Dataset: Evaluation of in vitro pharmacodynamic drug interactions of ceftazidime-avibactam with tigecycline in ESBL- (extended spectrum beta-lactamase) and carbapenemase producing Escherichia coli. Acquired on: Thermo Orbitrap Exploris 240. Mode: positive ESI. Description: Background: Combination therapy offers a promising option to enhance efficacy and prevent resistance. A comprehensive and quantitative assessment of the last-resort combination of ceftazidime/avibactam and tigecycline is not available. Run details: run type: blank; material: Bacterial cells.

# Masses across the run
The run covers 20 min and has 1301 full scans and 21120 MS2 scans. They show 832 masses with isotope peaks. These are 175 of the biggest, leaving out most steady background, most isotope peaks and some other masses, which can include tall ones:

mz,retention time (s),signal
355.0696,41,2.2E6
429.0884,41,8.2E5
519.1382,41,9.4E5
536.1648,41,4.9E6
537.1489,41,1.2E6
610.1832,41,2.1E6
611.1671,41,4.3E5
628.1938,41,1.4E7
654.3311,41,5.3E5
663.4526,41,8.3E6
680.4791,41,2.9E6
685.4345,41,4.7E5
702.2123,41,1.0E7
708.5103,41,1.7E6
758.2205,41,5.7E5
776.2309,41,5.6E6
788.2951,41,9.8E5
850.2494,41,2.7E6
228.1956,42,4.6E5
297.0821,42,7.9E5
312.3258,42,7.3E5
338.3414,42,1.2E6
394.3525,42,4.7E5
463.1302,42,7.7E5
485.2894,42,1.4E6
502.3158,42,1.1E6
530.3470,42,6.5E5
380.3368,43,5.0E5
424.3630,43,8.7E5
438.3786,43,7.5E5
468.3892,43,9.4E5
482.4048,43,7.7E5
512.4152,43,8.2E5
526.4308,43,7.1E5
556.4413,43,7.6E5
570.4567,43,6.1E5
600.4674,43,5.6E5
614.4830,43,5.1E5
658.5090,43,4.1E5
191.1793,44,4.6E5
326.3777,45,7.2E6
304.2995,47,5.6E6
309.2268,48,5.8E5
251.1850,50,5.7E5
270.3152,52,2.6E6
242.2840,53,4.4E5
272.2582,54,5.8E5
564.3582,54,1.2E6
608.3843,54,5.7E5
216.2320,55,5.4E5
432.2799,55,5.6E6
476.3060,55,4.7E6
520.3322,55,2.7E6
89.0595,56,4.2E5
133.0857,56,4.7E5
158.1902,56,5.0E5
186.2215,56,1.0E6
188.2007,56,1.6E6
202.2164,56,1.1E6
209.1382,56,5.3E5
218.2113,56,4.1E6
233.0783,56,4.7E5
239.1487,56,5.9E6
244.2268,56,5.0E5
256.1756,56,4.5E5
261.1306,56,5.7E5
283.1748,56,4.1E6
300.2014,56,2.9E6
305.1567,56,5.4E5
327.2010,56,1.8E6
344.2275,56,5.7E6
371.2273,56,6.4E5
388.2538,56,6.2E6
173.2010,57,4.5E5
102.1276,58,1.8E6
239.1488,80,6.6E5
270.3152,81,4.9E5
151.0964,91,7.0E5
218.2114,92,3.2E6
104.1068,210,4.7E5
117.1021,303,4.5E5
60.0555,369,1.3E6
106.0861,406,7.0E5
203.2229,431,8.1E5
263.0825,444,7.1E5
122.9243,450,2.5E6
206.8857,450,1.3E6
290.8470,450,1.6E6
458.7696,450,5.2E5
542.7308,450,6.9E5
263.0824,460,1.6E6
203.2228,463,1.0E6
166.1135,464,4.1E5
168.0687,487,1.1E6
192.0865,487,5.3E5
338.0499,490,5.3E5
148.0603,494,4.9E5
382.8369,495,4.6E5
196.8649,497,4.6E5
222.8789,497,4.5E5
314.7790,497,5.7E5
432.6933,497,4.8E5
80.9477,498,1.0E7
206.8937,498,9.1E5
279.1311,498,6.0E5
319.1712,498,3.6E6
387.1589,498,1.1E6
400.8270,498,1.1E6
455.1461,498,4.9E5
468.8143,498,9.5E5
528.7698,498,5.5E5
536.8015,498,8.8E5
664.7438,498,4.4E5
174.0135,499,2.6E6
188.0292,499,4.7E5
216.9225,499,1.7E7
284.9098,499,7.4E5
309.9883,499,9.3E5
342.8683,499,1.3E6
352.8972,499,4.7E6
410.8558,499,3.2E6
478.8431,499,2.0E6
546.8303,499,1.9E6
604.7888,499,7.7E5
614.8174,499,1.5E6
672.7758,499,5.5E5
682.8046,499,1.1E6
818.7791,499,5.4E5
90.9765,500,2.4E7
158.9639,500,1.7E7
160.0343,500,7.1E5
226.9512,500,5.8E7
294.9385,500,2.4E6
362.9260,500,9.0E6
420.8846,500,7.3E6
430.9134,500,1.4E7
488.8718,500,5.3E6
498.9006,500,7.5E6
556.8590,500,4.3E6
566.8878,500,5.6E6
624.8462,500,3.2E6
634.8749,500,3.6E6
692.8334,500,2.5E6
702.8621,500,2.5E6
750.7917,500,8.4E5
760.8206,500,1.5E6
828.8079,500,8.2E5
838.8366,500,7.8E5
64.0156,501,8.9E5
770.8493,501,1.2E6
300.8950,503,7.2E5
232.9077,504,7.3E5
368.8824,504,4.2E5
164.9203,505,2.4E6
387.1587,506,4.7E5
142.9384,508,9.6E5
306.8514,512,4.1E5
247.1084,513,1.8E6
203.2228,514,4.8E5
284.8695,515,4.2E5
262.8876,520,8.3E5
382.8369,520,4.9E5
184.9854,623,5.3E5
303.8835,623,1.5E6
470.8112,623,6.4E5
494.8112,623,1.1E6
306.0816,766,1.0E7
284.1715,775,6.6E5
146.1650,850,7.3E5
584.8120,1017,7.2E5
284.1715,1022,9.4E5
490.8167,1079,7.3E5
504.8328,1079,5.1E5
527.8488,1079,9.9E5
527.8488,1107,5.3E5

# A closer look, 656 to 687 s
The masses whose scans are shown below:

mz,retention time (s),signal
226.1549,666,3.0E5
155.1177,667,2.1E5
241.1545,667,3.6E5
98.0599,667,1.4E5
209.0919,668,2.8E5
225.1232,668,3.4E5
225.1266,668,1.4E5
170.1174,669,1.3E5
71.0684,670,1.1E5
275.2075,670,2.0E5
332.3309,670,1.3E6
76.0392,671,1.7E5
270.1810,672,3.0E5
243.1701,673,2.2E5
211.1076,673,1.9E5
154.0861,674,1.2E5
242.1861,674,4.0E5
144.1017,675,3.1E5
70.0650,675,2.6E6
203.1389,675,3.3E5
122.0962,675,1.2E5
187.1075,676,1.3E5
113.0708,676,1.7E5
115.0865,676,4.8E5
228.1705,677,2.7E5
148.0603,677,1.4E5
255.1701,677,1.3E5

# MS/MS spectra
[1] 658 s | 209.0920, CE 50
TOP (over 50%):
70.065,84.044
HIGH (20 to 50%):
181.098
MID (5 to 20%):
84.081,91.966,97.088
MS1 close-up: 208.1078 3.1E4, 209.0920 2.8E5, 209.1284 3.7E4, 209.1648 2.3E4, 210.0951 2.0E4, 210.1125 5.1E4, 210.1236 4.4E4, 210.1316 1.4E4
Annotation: Ion formula C10H13N2O3+; adduct and structure open. Confidence 1.00.
Ranked candidates: 1,7-diazatricyclo[7.3.0.03,7]dodecane-2,6,8-trione, O=C1C2CCC(=O)N2C(=O)C2CCCN12 as [M+H]+ 0.21; Cyclo(Pro-Glu), O=C(O)CCC1NC(=O)C2CCCN2C1=O as [M+H-H2O]+ 0.10; PyroGlu-Pro, O=C1CCC(C(=O)N2CCCC2C(=O)O)N1 as [M+H-H2O]+ 0.06; none of these 0.63
Peaks: m/z 70.065 C4H8N+ (C6H5NO3 lost); m/z 84.044 C4H6NO+ (C6H7NO2 lost); m/z 84.081 C5H10N+ (C5H3NO3 lost); m/z 181.098 C9H13N2O2+ (CO lost)

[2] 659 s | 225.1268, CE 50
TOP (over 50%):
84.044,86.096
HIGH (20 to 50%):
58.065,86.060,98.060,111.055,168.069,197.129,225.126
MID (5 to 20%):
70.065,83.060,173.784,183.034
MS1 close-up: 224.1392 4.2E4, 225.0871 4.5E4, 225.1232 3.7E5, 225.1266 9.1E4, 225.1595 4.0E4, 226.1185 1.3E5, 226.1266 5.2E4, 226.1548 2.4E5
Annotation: Small ions: 86.096 C5H12N+, 58.065 C3H8N+. The spectrum may be mixed.

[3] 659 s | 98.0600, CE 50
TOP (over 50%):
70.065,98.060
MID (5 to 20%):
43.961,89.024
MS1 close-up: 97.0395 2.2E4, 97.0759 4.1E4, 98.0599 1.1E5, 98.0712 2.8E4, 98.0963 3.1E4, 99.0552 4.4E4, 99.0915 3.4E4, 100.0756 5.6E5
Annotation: Ion formula C5H8NO+; adduct and structure open. Confidence 1.00.
Peaks: m/z 70.065 C4H8N+ (CO lost); m/z 98.060 C5H8NO+ precursor

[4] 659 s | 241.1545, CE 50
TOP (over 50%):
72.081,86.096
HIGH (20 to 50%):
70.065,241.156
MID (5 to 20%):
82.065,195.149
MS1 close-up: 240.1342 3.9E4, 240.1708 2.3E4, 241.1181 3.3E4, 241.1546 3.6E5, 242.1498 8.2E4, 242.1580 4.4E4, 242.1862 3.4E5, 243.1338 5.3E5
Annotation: Ion formula C12H21N2O3+; adduct and structure open. Confidence 1.00. Class: Carboxylic acids and derivatives.
Peaks: m/z 70.065 C4H8N+ (C8H13NO3 lost); m/z 72.081 C4H10N+ (C8H11NO3 lost); m/z 82.065 C5H8N+ (C7H13NO3 lost); m/z 86.096 C5H12N+ (C7H9NO3 lost); m/z 195.149 C11H19N2O+ (CH2O2 lost); m/z 241.156 C12H21N2O3+ precursor

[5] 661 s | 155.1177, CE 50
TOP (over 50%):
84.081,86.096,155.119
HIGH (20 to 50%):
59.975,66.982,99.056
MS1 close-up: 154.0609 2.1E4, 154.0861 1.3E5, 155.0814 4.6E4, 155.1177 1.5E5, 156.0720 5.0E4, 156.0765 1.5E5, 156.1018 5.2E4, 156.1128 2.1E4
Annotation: Likely formula C8H14N2O ([M+H]+, ion C8H15N2O+). Confidence 0.72.
Peaks: m/z 84.081 C5H10N+ (C3H5NO lost); m/z 86.096 C5H12N+ (C3H3NO lost); m/z 155.119 C8H15N2O+ precursor

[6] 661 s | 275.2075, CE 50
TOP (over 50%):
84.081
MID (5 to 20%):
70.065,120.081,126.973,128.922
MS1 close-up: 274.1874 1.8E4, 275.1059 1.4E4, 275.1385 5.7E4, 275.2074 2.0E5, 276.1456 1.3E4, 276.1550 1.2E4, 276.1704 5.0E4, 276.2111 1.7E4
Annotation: Ion formula probably C12H27N4O3+. Confidence 0.88.
Peaks: m/z 70.065 C4H8N+; m/z 84.081 C5H10N+ (C7H17N3O3 lost); m/z 120.081 C8H10N+

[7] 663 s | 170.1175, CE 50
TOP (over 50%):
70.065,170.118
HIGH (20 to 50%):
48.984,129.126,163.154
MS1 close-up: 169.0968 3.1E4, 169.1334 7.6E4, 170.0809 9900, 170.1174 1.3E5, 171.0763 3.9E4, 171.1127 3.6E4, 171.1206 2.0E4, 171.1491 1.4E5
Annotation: Ion formula C9H16NO2+; adduct and structure open.

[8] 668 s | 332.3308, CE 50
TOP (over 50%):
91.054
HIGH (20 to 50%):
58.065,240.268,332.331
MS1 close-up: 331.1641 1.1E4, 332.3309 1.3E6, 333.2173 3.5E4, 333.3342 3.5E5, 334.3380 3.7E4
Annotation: Ion formula C23H42N+; adduct and structure open. Confidence 1.00. Class: Benzene and substituted derivatives.
Peaks: m/z 58.065 C3H8N+; m/z 91.054 C7H7+; m/z 240.268 C16H34N+ (C7H8 lost); m/z 332.331 C23H42N+ precursor

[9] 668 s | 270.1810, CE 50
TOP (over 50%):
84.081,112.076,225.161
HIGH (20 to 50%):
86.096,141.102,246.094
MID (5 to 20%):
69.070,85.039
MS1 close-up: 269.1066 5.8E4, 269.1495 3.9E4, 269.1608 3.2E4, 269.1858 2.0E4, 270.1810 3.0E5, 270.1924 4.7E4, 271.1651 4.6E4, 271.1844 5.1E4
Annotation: Ion formula C13H24N3O3+; adduct and structure open. Confidence 0.94.
Peaks: m/z 69.070 C5H9+; m/z 84.081 C5H10N+ (C8H14N2O3 lost); m/z 85.039 C3H5N2O+ (C10H19NO2 lost); m/z 86.096 C5H12N+ (C8H12N2O3 lost); m/z 112.076 C6H10NO+ (C7H14N2O2 lost); m/z 141.102 C7H13N2O+ (C6H11NO2 lost); m/z 225.161 C12H21N2O2+ (CH3NO lost)

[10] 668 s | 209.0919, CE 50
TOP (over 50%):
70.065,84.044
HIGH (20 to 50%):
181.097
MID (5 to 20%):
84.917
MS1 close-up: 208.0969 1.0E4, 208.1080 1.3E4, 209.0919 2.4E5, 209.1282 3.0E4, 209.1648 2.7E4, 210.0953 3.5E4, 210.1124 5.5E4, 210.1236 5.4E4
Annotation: Ion formula C10H13N2O3+; adduct and structure open. Confidence 1.00.
Ranked candidates: 1,7-diazatricyclo[7.3.0.03,7]dodecane-2,6,8-trione, O=C1C2CCC(=O)N2C(=O)C2CCCN12 as [M+H]+ 0.21; Cyclo(Pro-Glu), O=C(O)CCC1NC(=O)C2CCCN2C1=O as [M+H-H2O]+ 0.10; PyroGlu-Pro, O=C1CCC(C(=O)N2CCCC2C(=O)O)N1 as [M+H-H2O]+ 0.06; none of these 0.63
Peaks: m/z 70.065 C4H8N+ (C6H5NO3 lost); m/z 84.044 C4H6NO+ (C6H7NO2 lost); m/z 181.097 C9H13N2O2+ (CO lost)

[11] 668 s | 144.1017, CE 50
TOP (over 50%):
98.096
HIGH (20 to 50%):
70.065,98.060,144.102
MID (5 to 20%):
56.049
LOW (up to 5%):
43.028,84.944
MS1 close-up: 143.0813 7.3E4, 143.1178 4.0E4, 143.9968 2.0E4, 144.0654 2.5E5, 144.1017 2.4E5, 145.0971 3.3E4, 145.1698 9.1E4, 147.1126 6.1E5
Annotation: Ion formula C7H14NO2+; adduct and structure open. Confidence 1.00.
Peaks: m/z 56.049 C3H6N+ (C4H8O2 lost); m/z 70.065 C4H8N+ (C3H6O2 lost); m/z 98.060 C5H8NO+ (C2H6O lost); m/z 98.096 C6H12N+ (CH2O2 lost); m/z 144.102 C7H14NO2+ precursor

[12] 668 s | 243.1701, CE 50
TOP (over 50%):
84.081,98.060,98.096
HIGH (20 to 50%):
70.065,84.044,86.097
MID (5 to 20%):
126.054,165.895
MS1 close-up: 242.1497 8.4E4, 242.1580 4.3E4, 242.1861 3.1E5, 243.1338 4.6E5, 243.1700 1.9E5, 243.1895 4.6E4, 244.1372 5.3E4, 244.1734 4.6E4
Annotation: Ion formula C12H23N2O3+; adduct and structure open. Confidence 0.96.
Peaks: m/z 70.065 C4H8N+ (C8H15NO3 lost); m/z 84.044 C4H6NO+ (C8H17NO2 lost); m/z 84.081 C5H10N+ (C7H13NO3 lost); m/z 86.097 C5H12N+ (C7H11NO3 lost); m/z 98.060 C5H8NO+ (C7H15NO2 lost); m/z 98.096 C6H12N+ (C6H11NO3 lost); m/z 126.054 C6H8NO2+ (C6H15NO lost)

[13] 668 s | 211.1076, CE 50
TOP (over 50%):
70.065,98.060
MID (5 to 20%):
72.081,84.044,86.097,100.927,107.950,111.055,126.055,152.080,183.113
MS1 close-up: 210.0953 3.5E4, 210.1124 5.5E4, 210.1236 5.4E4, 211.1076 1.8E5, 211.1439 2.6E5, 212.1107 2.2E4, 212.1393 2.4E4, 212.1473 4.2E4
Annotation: Ion formula C10H15N2O3+; adduct and structure open. Confidence 0.99.
Ranked candidates for C10H14N2O3 [M+H]+: Cyclic-Pro-hyp, O=C1C2CC(O)CN2C(=O)C2CCCN12 0.10; none of these 0.90
Peaks: m/z 70.065 C4H8N+ (C6H7NO3 lost); m/z 72.081 C4H10N+ (C6H5NO3 lost); m/z 84.044 C4H6NO+ (C6H9NO2 lost); m/z 86.097 C5H12N+ (C5H3NO3 lost); m/z 98.060 C5H8NO+ (C5H7NO2 lost); m/z 111.055 C5H7N2O+ (C5H8O2 lost); m/z 126.055 C6H8NO2+ (C4H7NO lost); m/z 183.113 C9H15N2O2+ (CO lost)

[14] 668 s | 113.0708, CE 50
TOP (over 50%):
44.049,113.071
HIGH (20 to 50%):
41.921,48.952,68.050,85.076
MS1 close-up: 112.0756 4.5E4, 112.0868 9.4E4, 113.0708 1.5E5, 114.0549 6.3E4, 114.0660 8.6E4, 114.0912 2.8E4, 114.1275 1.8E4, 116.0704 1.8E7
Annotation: Ion formula C5H9N2O+; adduct and structure open. Confidence 0.99.
Peaks: m/z 44.049 C2H6N+ (C3H3NO lost); m/z 68.050 C4H6N+ (CH3NO lost); m/z 85.076 C4H9N2+ (CO lost); m/z 113.071 C5H9N2O+ precursor

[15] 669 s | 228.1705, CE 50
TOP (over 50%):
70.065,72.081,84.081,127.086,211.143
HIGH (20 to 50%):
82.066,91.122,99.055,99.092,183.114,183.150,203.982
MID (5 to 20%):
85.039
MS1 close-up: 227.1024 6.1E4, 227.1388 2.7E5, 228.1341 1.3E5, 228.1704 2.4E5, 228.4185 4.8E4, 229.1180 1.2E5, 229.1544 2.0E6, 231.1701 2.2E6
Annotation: Ion formula C11H22N3O2+; adduct and structure open. Confidence 0.97.
Peaks: m/z 70.065 C4H8N+ (C7H14N2O2 lost); m/z 72.081 C4H10N+ (C7H12N2O2 lost); m/z 82.066 C5H8N+ (C6H14N2O2 lost); m/z 84.081 C5H10N+ (C6H12N2O2 lost); m/z 85.039 C3H5N2O+ (C8H17NO lost); m/z 99.055 C4H7N2O+ (C7H15NO lost); m/z 99.092 C5H11N2+ (C6H11NO2 lost); m/z 127.086 C6H11N2O+ (C5H11NO lost); m/z 183.114 C9H15N2O2+ (C2H7N lost); m/z 183.150 C10H19N2O+ (CH3NO lost); m/z 211.143 C11H19N2O2+ (NH3 lost)

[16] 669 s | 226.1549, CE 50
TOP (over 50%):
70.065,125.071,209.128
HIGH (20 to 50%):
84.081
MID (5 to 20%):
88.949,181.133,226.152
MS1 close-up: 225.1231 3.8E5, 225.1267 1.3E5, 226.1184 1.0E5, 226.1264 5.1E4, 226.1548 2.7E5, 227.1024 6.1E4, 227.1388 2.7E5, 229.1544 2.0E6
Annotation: Likely formula C11H19N3O2 ([M+H]+, ion C11H20N3O2+). Confidence 0.81.
Peaks: m/z 70.065 C4H8N+ (C7H12N2O2 lost); m/z 84.081 C5H10N+ (C6H10N2O2 lost); m/z 125.071 C6H9N2O+ (C5H11NO lost); m/z 181.133 C10H17N2O+ (CH3NO lost); m/z 209.128 C11H17N2O2+ (NH3 lost); m/z 226.152 C11H20N3O2+ precursor

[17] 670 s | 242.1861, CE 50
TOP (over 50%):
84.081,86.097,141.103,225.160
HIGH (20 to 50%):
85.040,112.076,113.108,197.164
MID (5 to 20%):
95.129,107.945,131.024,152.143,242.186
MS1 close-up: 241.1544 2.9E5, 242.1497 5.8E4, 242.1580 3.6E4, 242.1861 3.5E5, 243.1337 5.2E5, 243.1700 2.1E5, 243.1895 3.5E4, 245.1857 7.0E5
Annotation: Ion formula C12H24N3O2+; adduct and structure open. Confidence 0.98.
Peaks: m/z 84.081 C5H10N+ (C7H14N2O2 lost); m/z 85.040 C3H5N2O+ (C9H19NO lost); m/z 86.097 C5H12N+ (C7H12N2O2 lost); m/z 112.076 C6H10NO+ (C6H14N2O lost); m/z 113.108 C6H13N2+ (C6H11NO2 lost); m/z 141.103 C7H13N2O+ (C5H11NO lost); m/z 152.143 C10H18N+ (C2H6N2O2 lost); m/z 197.164 C11H21N2O+ (CH3NO lost); m/z 225.160 C12H21N2O2+ (NH3 lost); m/z 242.186 C12H24N3O2+ precursor

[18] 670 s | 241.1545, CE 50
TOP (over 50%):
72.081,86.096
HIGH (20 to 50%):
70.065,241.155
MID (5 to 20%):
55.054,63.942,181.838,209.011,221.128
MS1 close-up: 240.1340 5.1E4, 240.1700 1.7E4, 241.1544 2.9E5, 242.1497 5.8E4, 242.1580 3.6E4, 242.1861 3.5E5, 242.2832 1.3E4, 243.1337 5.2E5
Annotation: Ion formula C12H21N2O3+; adduct and structure open. Confidence 0.99.
Peaks: m/z 55.054 C4H7+ (C8H14N2O3 lost); m/z 70.065 C4H8N+ (C8H13NO3 lost); m/z 72.081 C4H10N+ (C8H11NO3 lost); m/z 86.096 C5H12N+ (C7H9NO3 lost); m/z 241.155 C12H21N2O3+ precursor

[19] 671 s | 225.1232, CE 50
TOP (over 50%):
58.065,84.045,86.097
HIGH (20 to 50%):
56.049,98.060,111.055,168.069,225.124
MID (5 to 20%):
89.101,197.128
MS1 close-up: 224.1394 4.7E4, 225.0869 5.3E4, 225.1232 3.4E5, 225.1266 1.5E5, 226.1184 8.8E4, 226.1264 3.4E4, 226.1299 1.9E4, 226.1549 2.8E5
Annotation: Ion formula C11H17N2O3+; adduct and structure open. Confidence 0.99.
Peaks: m/z 56.049 C3H6N+ (C8H11NO3 lost); m/z 58.065 C3H8N+ (C8H9NO3 lost); m/z 84.045 C4H6NO+ (C7H11NO2 lost); m/z 86.097 C5H12N+ (C6H5NO3 lost); m/z 98.060 C5H8NO+ (C6H9NO2 lost); m/z 111.055 C5H7N2O+ (C6H10O2 lost); m/z 197.128 C10H17N2O2+ (CO lost); m/z 225.124 C11H17N2O3+ precursor

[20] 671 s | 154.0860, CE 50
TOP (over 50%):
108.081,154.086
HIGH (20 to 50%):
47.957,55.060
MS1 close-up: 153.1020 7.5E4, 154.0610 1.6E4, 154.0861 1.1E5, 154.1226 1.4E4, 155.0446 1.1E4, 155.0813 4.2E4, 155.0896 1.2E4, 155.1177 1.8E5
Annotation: Ion formula C8H12NO2+; adduct and structure open. Confidence 0.98.
Peaks: m/z 108.081 C7H10N+ (CH2O2 lost); m/z 154.086 C8H12NO2+ precursor

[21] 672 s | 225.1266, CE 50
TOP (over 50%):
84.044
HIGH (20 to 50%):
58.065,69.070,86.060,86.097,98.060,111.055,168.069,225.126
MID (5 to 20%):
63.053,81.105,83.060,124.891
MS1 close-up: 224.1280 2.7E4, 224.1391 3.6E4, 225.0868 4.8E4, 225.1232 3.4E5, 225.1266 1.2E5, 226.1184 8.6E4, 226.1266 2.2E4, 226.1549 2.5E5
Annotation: Ion formula C8H21N2O3S+; adduct and structure open. This scan alone may not settle the call. Confidence 0.98. The spectrum may be mixed.
Peaks: m/z 58.065 C3H8N+ (C5H13NO3S lost); m/z 69.070 C5H9+; m/z 83.060 C4H7N2+; m/z 84.044 C4H6NO+; m/z 86.060 C4H8NO+; m/z 86.097 C5H12N+ (C3H9NO3S lost); m/z 98.060 C5H8NO+; m/z 111.055 C5H7N2O+; m/z 168.069 C5H14NO3S+ (C3H7N lost); m/z 225.126 C8H21N2O3S+ precursor

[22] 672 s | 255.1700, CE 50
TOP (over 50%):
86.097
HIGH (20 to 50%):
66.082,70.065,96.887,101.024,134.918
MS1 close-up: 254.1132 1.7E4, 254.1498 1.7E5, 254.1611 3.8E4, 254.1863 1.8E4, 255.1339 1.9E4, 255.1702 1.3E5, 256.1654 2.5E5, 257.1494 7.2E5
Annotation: Small ions: 86.097 C5H12N+, 70.065 C4H8N+. Candidate ion formulas, none certain: C13H23N2O3+ 0.36.

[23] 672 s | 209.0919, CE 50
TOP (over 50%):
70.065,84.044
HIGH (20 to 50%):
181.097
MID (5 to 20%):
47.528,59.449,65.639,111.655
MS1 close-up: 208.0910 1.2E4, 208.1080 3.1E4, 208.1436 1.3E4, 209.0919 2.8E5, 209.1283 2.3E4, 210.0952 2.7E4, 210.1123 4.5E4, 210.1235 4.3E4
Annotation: Ion formula C10H13N2O3+; adduct and structure open. Confidence 1.00. Class: Carboxylic acids and derivatives.
Ranked candidates: 1,7-diazatricyclo[7.3.0.03,7]dodecane-2,6,8-trione, O=C1C2CCC(=O)N2C(=O)C2CCCN12 as [M+H]+ 0.21; Cyclo(Pro-Glu), O=C(O)CCC1NC(=O)C2CCCN2C1=O as [M+H-H2O]+ 0.10; PyroGlu-Pro, O=C1CCC(C(=O)N2CCCC2C(=O)O)N1 as [M+H-H2O]+ 0.06; none of these 0.63
Peaks: m/z 70.065 C4H8N+ (C6H5NO3 lost); m/z 84.044 C4H6NO+ (C6H7NO2 lost); m/z 181.097 C9H13N2O2+ (CO lost)

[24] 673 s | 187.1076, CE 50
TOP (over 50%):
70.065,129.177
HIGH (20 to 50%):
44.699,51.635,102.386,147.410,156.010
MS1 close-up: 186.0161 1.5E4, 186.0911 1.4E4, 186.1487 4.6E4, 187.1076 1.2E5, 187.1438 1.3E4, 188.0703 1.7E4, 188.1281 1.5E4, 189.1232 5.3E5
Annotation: Ion formula probably C8H15N2O3+. This scan alone may not settle the call. Some main peaks are unassigned, so the spectrum may be mixed.

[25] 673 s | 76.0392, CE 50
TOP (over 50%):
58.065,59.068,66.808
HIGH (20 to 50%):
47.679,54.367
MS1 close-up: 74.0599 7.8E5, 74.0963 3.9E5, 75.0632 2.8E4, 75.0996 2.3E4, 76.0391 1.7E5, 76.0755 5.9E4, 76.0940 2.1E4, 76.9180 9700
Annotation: Ion formula probably C2H6NO2+. Some main peaks are unassigned, so the spectrum may be mixed.

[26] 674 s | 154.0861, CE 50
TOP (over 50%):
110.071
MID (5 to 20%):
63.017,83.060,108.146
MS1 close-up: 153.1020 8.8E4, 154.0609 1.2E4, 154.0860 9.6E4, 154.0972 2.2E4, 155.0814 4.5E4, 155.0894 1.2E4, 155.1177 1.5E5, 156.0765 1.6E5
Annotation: Ion formula probably C8H12NO2+.

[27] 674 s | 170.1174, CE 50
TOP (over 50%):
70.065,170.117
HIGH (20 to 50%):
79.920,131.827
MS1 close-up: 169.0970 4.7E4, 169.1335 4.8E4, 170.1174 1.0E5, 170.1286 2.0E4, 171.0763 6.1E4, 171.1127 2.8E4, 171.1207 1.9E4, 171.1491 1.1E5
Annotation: Ion formula C9H16NO2+; adduct and structure open.

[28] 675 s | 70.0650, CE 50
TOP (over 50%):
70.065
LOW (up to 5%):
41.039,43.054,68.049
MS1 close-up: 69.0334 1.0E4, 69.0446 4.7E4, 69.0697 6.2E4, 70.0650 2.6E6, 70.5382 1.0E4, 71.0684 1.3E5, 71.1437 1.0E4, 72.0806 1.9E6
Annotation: Ion formula C4H8N+; adduct and structure open. Confidence 0.99.
Peaks: m/z 41.039 C3H5+ (CH3N lost); m/z 43.054 C3H7+ (HCN lost); m/z 70.065 C4H8N+ precursor

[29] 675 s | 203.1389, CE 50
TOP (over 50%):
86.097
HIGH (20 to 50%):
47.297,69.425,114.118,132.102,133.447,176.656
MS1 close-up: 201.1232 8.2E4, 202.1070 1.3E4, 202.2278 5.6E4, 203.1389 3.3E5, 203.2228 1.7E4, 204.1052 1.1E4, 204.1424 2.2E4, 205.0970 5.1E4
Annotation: Ion formula C9H19N2O3+; adduct and structure open. Confidence 0.95.
Ranked candidates for C9H18N2O3 [M+H]+: Ala-Ile, CCC(C)C(NC(=O)C(C)N)C(=O)O 0.07; Ala-Leu, CC(C)CC(NC(=O)C(C)N)C(=O)O 0.07; H-Beta-Ala-Leu-OH, CC(C)CC(NC(=O)CCN)C(=O)O 0.06; none of these 0.80
Peaks: m/z 86.097 C5H12N+ (C4H7NO3 lost); m/z 132.102 C6H14NO2+ (C3H5NO lost)

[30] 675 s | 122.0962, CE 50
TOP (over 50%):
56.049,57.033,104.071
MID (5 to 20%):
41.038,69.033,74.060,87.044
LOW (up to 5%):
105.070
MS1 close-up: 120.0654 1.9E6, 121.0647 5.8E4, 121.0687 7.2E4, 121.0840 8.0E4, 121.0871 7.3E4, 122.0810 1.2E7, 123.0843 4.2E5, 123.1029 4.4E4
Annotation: Ion formula C8H12N+; adduct and structure open. The spectrum may be mixed.

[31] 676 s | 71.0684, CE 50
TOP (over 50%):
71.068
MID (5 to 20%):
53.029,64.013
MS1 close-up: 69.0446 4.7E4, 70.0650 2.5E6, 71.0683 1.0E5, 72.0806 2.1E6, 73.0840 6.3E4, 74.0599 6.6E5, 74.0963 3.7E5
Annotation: Ion formula C4H8N+; adduct and structure open. What was isolated is the M+1 isotope of that ion.

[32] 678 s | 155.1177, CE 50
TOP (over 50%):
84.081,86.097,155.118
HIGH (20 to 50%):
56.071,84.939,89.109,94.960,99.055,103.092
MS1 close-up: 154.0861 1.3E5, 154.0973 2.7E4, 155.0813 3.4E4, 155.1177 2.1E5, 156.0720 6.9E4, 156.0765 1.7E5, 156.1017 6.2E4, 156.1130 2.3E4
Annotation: Ion formula probably C8H15N2O+. Confidence 0.70.
Ranked candidates for C8H14N2O [M+H]+: 4-methylidene-5-(2-methylpropyl)imidazolidin-2-one, C=C1NC(=O)NC1CC(C)C 0.07; 2-piperidin-1-yl-4,5-dihydro-1,3-oxazole, C1CCN(C2=NCCO2)CC1 0.04; aziridin-2-yl(piperidin-1-yl)methanone, O=C(C1CN1)N1CCCCC1 0.03; none of these 0.86
Peaks: m/z 84.081 C5H10N+ (C3H5NO lost); m/z 86.097 C5H12N+ (C3H3NO lost); m/z 99.055 C4H7N2O+ (C4H8 lost); m/z 155.118 C8H15N2O+ precursor

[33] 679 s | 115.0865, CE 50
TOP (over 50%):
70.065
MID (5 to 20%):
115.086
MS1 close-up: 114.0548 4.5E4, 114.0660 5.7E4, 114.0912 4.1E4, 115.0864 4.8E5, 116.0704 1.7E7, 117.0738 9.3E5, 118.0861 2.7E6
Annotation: Likely formula C5H10N2O ([M+H]+, ion C5H11N2O+). This scan alone may not settle the call. Confidence 0.78.
Ranked candidates for C5H10N2O [M+H]+: prolinamide, NC(=O)C1CCCN1 0.29; 3-aminopiperidin-2-one, NC1CCCNC1=O 0.03; none of these 0.68
Peaks: m/z 70.065 C4H8N+ (CH3NO lost); m/z 115.086 C5H11N2O+ precursor

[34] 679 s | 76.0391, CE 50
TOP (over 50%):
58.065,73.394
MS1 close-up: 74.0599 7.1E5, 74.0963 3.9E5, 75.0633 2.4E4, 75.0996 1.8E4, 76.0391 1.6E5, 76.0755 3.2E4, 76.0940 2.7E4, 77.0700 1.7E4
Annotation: Ion formula probably C2H6NO2+. This scan alone may not settle the call.

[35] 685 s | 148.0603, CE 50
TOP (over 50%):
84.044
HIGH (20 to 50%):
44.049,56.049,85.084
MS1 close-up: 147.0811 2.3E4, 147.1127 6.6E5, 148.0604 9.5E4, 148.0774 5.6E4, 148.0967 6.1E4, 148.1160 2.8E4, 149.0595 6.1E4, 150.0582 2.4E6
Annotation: Likely formula C5H9NO4 ([M+H]+, ion C5H10NO4+). Confidence 0.94.
Ranked candidates for C5H9NO4 [M+H]+: glutamic acid, NC(CCC(=O)O)C(=O)O 0.32; 2-Oxo-4-hydroxy-5-aminovalerate, NCC(O)CC(=O)C(=O)O 0.04; 4-Hydroxyglutamate semialdehyde, NC(CC(O)C=O)C(=O)O 0.03; none of these 0.61
Peaks: m/z 44.049 C2H6N+ (C3H4O4 lost); m/z 56.049 C3H6N+ (C2H4O4 lost); m/z 84.044 C4H6NO+ (CH2O2 + H2O lost)

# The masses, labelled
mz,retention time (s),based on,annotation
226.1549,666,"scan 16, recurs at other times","probably C11H19N3O2 [M+H]+ (perhaps background, or a peak's tail)"
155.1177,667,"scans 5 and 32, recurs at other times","probably C8H14N2O [M+H]+ (perhaps background, or a peak's tail)"
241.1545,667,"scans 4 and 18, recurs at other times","C12H21N2O3+ (perhaps background, or a peak's tail)"
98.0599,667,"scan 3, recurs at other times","C5H8NO+ (perhaps background, or a peak's tail)"
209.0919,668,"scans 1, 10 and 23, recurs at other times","C10H13N2O3+ (perhaps background, or a peak's tail)"
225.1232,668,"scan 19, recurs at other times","C11H17N2O3+ (perhaps background, or a peak's tail)"
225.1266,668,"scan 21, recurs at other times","probably C8H21N2O3S+ (the spectrum may be mixed) (perhaps background, or a peak's tail)"
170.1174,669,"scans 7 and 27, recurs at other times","probably C9H16NO2+ (perhaps background, or a peak's tail)"
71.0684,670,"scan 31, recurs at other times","perhaps an isotope peak of C4H8N+ (perhaps background, or a peak's tail)"
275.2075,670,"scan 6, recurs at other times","tentatively C12H27N4O3+ (perhaps background, or a peak's tail)"
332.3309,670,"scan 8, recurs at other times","C23H42N+ (perhaps background, or a peak's tail)"
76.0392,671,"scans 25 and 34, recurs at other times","tentatively C2H6NO2+ (the spectrum may be mixed) (perhaps background, or a peak's tail)"
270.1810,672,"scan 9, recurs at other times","C13H24N3O3+ (perhaps background, or a peak's tail)"
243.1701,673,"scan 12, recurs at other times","C12H23N2O3+ (perhaps background, or a peak's tail)"
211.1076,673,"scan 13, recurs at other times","C10H15N2O3+ (perhaps background, or a peak's tail)"
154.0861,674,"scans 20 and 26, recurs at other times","C8H12NO2+ (perhaps background, or a peak's tail)"
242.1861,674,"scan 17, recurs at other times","C12H24N3O2+ (perhaps background, or a peak's tail)"
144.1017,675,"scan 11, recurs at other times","C7H14NO2+ (perhaps background, or a peak's tail)"
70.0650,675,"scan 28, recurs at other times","C4H8N+ (perhaps background, or a peak's tail)"
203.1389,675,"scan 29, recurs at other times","C9H19N2O3+ (perhaps background, or a peak's tail)"
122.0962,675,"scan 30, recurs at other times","probably C8H12N+ (the spectrum may be mixed) (perhaps background, or a peak's tail)"
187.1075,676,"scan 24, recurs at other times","tentatively C8H15N2O3+ (the spectrum may be mixed) (perhaps background, or a peak's tail)"
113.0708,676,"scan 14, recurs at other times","C5H9N2O+ (perhaps background, or a peak's tail)"
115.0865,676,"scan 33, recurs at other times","probably C5H10N2O [M+H]+ (perhaps background, or a peak's tail)"
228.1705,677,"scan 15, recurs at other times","C11H22N3O2+ (perhaps background, or a peak's tail)"
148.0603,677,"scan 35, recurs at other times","probably C5H9NO4 [M+H]+ (perhaps background, or a peak's tail)"
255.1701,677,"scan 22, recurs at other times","unlabelled (perhaps background, or a peak's tail)"